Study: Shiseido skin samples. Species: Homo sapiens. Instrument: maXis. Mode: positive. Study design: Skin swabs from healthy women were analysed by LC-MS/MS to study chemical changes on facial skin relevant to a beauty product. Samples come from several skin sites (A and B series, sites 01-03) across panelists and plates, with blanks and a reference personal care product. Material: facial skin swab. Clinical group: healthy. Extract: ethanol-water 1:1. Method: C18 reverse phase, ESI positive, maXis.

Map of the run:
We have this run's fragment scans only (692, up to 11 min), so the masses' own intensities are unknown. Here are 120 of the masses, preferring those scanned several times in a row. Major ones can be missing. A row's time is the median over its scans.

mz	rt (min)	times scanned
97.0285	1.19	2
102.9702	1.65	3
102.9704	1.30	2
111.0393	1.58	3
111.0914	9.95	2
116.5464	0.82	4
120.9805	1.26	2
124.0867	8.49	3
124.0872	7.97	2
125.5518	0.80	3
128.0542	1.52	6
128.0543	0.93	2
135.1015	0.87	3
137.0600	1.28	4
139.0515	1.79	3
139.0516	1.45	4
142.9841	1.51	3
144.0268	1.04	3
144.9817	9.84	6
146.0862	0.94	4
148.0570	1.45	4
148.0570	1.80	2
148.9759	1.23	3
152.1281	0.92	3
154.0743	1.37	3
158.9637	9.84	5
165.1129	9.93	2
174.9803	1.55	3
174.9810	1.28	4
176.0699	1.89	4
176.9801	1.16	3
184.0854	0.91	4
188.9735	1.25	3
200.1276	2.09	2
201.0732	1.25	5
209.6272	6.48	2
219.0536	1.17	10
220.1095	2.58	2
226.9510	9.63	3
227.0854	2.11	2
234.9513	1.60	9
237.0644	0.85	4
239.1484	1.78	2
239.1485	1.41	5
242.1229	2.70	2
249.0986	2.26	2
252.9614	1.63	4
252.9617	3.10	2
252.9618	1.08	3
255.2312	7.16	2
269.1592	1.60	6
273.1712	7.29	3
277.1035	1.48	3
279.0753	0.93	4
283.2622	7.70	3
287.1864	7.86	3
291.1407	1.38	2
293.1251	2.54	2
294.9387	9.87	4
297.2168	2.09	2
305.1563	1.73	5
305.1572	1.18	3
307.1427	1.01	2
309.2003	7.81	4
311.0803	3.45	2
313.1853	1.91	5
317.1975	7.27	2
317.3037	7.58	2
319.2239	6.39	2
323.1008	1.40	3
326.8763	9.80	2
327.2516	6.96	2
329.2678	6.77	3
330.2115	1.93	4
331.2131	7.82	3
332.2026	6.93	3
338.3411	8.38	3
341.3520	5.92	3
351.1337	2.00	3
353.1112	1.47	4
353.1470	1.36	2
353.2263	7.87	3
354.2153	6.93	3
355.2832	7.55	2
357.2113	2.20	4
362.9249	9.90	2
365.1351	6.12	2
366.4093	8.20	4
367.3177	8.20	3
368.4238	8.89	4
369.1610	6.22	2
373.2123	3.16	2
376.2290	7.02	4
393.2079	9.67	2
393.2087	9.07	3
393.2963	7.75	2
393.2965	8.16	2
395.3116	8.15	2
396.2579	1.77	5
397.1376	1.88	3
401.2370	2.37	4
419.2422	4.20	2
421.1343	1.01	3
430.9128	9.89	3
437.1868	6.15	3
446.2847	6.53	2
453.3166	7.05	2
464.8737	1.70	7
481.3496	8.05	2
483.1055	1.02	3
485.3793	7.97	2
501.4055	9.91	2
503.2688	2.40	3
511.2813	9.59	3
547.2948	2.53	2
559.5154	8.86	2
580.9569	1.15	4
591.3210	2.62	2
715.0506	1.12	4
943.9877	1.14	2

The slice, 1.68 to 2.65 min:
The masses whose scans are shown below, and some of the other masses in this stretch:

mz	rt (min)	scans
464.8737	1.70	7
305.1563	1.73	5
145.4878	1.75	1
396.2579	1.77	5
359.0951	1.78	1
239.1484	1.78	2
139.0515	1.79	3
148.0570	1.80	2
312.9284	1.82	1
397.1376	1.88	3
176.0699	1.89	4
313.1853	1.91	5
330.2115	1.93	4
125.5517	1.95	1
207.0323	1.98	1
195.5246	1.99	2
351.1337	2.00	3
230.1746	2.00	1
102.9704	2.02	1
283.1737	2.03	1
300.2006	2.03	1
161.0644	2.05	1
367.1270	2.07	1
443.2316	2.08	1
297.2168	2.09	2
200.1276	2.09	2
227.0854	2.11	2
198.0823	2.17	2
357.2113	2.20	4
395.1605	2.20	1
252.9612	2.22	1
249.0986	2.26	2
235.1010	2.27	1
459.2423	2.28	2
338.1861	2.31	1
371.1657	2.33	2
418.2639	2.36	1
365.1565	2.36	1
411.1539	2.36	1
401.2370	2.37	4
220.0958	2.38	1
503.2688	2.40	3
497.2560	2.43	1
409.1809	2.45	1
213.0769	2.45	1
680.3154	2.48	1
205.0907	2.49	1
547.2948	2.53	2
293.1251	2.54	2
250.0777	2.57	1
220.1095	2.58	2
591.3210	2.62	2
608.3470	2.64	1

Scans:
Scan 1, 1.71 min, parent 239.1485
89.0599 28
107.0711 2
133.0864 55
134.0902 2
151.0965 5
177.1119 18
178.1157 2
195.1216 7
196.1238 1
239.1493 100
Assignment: [M+H]+ of C10H22O6, probably pentaethylene glycol, OCCOCCOCCOCCOCCO. (p = 0.88).
Candidates for C10H22O6 [M+H]+, with the chance of each:
- pentaethylene glycol, OCCOCCOCCOCCOCCO, p=0.88
- other, p=0.12
Peak assignments:
- 239.1493 C10H23O6+ precursor
- 195.1216 C8H19O5+ (C2H4O lost)
- 177.1119 C8H17O4+ (*CCOCCOCCOCCO)
- 151.0965 C6H15O4+ (*OCCOCCOCCO)
- 133.0864 C6H13O3+ (*CCOCCOCCO)
- 107.0711 C4H11O3+ (*OCCOCCO)
- 89.0599 C4H9O2+ (*CCOCCO)

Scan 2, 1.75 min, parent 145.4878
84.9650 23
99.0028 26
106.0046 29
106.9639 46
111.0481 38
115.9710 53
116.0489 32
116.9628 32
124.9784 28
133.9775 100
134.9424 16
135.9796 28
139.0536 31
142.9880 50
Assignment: Reads as inorganic or metal-containing ion. This scan alone may not settle the call. (p = 0.63)

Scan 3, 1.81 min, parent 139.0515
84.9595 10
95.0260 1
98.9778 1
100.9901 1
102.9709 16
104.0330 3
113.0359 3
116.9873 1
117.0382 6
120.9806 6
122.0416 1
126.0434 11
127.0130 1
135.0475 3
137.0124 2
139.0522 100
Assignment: Reads as inorganic or metal-containing ion. This scan alone may not settle the call. (p = 0.78)

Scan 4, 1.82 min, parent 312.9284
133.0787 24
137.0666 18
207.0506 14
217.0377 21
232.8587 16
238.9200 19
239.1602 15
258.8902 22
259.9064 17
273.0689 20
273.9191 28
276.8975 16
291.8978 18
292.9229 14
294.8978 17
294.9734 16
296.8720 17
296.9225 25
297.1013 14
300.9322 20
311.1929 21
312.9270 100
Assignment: Reads as inorganic or metal-containing ion. This scan alone may not settle the call. (p = 0.65)

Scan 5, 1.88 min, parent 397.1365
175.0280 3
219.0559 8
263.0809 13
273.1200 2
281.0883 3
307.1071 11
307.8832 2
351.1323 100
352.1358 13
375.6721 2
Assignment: Mass differences fit CH2O2 to 351.1323. Formula candidates: C16H21N4O8+ 0.17.

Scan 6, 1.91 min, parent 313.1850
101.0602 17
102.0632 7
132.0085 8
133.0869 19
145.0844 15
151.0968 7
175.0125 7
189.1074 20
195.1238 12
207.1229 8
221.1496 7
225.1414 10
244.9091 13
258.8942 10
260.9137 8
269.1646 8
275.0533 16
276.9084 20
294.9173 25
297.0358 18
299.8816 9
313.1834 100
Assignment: Composition C13H29O8+; not identified further. This scan alone may not settle the call.

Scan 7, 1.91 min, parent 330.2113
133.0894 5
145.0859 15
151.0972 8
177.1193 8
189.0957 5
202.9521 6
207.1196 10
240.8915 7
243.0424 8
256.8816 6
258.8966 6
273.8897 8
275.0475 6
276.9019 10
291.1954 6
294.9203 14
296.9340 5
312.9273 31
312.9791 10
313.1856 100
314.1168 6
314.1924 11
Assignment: Ion formula probably C13H32NO8+. This ion alone may not settle the call. (p = 0.77).
Peak assignments:
- 313.1856 C13H29O8+ (NH3 lost)
- 151.0972 C6H15O4+
- 145.0859 C7H13O3+

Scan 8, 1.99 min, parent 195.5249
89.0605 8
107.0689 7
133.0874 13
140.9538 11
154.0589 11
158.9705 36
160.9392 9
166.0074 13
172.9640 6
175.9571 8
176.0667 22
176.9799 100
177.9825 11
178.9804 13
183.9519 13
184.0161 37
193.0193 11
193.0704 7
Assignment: Unknown.

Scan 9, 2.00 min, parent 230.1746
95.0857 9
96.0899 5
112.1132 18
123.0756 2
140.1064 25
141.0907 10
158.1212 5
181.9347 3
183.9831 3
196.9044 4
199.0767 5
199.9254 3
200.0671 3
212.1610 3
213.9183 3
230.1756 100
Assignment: C12H24NO3+; most likely C12H23NO3 as [M+H]+. No structure assigned. This scan alone may not settle the call. (p = 0.77).
Peak assignments:
- 230.1756 C12H24NO3+ precursor
- 141.0907 C8H13O2+ (C4H11NO lost)
- 140.1064 C8H14NO+ (C4H10O2 lost)
- 112.1132 C7H14N+
- 95.0857 C7H11+

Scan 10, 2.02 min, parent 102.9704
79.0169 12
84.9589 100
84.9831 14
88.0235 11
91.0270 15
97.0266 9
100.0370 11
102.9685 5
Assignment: Reads as inorganic or metal-containing ion. This scan alone may not settle the call. (p = 0.78)

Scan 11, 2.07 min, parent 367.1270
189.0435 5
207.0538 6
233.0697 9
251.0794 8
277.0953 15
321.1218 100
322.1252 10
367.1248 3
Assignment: Mass differences fit CH2O2 to 321.1218. Formula candidates: C18H18F3N2O3+ 0.56; C15H19N4O7+ 0.10. The first would be C18H17F3N2O3 as [M+H]+.

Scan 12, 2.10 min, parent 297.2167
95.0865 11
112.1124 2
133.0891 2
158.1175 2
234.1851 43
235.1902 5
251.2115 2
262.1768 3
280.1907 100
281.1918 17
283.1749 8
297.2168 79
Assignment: [M+H]+ of C16H28N2O3, probably NCC1CCC(C(=O)NCC2CCC(C(=O)O)CC2)CC1. (p = 0.72).
Candidates for C16H28N2O3 [M+H]+, with the chance of each:
- NCC1CCC(C(=O)NCC2CCC(C(=O)O)CC2)CC1, p=0.72
- other, p=0.28
Peak assignments:
- 297.2168 C16H29N2O3+ precursor
- 280.1907 C16H26NO3+ (NH3 lost)
- 234.1851 C15H24NO+ (CH5NO2 lost)
- 95.0865 C7H11+

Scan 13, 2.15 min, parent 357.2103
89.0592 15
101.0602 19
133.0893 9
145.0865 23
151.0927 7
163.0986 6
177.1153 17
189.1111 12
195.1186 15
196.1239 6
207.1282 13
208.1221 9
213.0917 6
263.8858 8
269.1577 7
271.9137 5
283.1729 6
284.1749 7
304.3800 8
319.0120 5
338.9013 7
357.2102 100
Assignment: Ion formula probably C15H33O9+. This scan alone may not settle the call.

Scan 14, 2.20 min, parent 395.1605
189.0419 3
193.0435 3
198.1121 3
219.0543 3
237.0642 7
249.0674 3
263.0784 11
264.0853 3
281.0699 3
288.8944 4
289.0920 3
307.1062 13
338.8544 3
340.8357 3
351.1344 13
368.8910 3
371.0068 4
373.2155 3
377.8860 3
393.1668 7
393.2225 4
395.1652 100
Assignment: Formula candidates: C22H23N2O5+ 0.08.

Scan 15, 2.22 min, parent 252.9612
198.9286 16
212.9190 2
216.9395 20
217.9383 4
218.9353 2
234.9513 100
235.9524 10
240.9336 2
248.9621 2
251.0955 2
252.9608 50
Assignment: Reads as inorganic or metal-containing ion. (p = 0.80)

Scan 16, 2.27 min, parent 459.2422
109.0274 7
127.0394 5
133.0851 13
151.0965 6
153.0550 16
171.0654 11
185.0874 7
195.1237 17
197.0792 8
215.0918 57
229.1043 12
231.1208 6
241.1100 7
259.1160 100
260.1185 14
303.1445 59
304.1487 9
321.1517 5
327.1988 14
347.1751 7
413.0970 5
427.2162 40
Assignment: Mass differences fit CH4O to 427.2162, C5H8O4 to 327.1988.

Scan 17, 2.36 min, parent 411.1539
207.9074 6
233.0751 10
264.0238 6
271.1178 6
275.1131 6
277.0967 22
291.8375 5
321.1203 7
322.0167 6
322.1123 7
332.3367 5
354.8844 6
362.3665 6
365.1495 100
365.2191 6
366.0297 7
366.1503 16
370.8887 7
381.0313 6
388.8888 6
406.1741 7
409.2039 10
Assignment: Mass differences fit CH2O2 to 365.1495. Formula candidates: C22H23N2O6+ 0.38.

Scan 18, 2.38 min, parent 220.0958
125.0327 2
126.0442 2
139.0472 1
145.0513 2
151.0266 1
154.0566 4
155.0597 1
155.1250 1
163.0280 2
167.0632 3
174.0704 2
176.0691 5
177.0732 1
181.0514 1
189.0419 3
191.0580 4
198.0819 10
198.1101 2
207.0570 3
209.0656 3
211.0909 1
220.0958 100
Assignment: Ion formula probably C12H14NO3+. This scan alone may not settle the call.

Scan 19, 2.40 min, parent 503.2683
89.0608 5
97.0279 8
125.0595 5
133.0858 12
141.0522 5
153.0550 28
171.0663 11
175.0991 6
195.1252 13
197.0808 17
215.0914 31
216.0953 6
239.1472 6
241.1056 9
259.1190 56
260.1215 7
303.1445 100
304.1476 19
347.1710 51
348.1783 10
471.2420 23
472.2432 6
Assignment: Mass differences fit CH4O to 471.2420. By mass alone: 89.0608 C4H9O2+.

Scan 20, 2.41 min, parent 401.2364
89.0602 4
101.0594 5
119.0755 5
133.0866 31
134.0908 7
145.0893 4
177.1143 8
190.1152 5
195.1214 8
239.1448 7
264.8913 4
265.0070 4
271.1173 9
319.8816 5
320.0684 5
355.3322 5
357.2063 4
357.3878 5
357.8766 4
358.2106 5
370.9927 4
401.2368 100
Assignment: Composition C17H37O10+; not identified further. This scan alone may not settle the call.

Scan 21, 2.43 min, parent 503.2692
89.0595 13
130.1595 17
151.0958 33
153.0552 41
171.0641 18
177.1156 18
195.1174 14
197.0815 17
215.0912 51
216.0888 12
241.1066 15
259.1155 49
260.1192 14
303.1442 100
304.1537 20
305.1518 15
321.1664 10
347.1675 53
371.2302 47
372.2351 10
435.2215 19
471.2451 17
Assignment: Mass differences fit CH4O to 471.2451, C5H8O4 to 371.2302. By mass alone: 130.1595 C8H20N+, 89.0595 C4H9O2+.

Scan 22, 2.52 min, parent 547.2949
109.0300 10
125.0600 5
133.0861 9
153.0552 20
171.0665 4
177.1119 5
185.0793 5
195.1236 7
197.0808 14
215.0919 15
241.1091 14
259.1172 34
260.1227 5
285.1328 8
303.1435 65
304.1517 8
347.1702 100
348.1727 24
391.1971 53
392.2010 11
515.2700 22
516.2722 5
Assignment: Mass differences fit CH4O to 515.2700. Formula candidates: C30H43O9+ 0.13.

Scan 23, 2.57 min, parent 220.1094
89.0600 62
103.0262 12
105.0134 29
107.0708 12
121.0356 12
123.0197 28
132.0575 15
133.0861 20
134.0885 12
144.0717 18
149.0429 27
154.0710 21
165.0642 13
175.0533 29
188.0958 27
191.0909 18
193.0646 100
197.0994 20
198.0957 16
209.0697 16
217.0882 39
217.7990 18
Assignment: Mass differences fit C2H7N to 175.0533. By mass alone: 89.0600 C4H9O2+. Possible markers: 89.0600 (polyethylene glycol unit).

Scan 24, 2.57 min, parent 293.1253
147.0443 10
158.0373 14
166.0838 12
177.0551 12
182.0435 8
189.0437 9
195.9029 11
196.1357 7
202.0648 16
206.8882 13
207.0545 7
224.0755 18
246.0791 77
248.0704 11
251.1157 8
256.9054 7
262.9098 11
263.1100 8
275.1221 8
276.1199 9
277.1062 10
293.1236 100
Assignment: Mass differences fit C2H2O to 251.1157. Formula candidates: C13H17N4O4+ 0.09.

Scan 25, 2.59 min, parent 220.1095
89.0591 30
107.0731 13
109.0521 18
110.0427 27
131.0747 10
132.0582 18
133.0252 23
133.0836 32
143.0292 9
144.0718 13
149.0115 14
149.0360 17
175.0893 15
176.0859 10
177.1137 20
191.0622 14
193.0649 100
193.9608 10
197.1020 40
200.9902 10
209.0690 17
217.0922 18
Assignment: Mass differences fit CH3NO to 175.0893. By mass alone: 89.0591 C4H9O2+. Possible markers: 89.0591 (polyethylene glycol unit).

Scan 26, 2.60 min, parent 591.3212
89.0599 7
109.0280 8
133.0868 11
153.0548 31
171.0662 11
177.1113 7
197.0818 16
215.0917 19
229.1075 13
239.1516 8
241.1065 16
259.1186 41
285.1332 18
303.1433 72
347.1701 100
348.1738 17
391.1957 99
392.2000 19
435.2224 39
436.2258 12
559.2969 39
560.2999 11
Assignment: Mass differences fit CH4O to 559.2969. By mass alone: 89.0599 C4H9O2+. Formula candidates: C32H47O10+ 0.10.

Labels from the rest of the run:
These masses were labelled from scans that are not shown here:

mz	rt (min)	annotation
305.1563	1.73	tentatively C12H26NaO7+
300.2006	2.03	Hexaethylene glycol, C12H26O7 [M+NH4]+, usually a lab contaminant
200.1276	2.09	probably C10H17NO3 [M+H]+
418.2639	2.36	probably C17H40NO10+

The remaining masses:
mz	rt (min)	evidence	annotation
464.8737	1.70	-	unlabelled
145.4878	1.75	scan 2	probably an inorganic or metal-containing ion
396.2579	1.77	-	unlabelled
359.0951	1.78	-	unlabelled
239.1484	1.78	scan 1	likely pentaethylene glycol, C10H22O6 [M+H]+, usually a lab contaminant
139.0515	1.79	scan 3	probably an inorganic or metal-containing ion
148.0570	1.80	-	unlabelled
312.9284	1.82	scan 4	probably an inorganic or metal-containing ion
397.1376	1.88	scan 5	unlabelled
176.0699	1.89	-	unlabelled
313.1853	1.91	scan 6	probably C13H29O8+, in a PEG-type series, so probably a contaminant
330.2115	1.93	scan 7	tentatively C13H32NO8+
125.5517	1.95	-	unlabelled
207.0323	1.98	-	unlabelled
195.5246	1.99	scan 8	unlabelled
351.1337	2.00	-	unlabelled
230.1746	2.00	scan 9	probably C12H23NO3 [M+H]+
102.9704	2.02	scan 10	probably an inorganic or metal-containing ion
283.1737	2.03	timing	probably [M+H]+ of the molecule that gives 300.2006 (Hexaethylene glycol), usually a lab contaminant
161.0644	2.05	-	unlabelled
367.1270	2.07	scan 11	unlabelled
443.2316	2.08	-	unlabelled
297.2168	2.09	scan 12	likely NCC1CCC(C(=O)NCC2CCC(C(=O)O)CC2)CC1, C16H28N2O3 [M+H]+
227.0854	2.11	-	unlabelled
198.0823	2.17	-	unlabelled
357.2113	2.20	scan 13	tentatively C15H33O9+, in a PEG-type series, so probably a contaminant
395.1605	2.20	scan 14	unlabelled
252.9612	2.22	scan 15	probably an inorganic or metal-containing ion
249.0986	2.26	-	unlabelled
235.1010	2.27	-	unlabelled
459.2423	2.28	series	likely a PEG-type polymer or detergent, one of a series 44.026 Da apart in neutral mass
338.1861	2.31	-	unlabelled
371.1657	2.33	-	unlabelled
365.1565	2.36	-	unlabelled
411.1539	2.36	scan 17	unlabelled
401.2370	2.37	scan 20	probably C17H37O10+, in a PEG-type series, so probably a contaminant
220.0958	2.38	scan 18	tentatively C12H14NO3+
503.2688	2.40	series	likely a PEG-type polymer or detergent, one of a series 44.026 Da apart in neutral mass
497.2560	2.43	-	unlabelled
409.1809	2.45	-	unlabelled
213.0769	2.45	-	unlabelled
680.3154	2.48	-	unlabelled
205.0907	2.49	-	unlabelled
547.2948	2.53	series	likely a PEG-type polymer or detergent, one of a series 44.026 Da apart in neutral mass
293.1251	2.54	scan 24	unlabelled
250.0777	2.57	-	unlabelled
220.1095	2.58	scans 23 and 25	unlabelled
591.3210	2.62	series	likely a PEG-type polymer or detergent, one of a series 44.026 Da apart in neutral mass
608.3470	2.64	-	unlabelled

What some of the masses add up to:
- At 2.03 min, 2 masses probably come from one molecule, Hexaethylene glycol (C12H26O7), usually a lab contaminant: 300.2006 [M+NH4]+ and 283.1737 [M+H]+.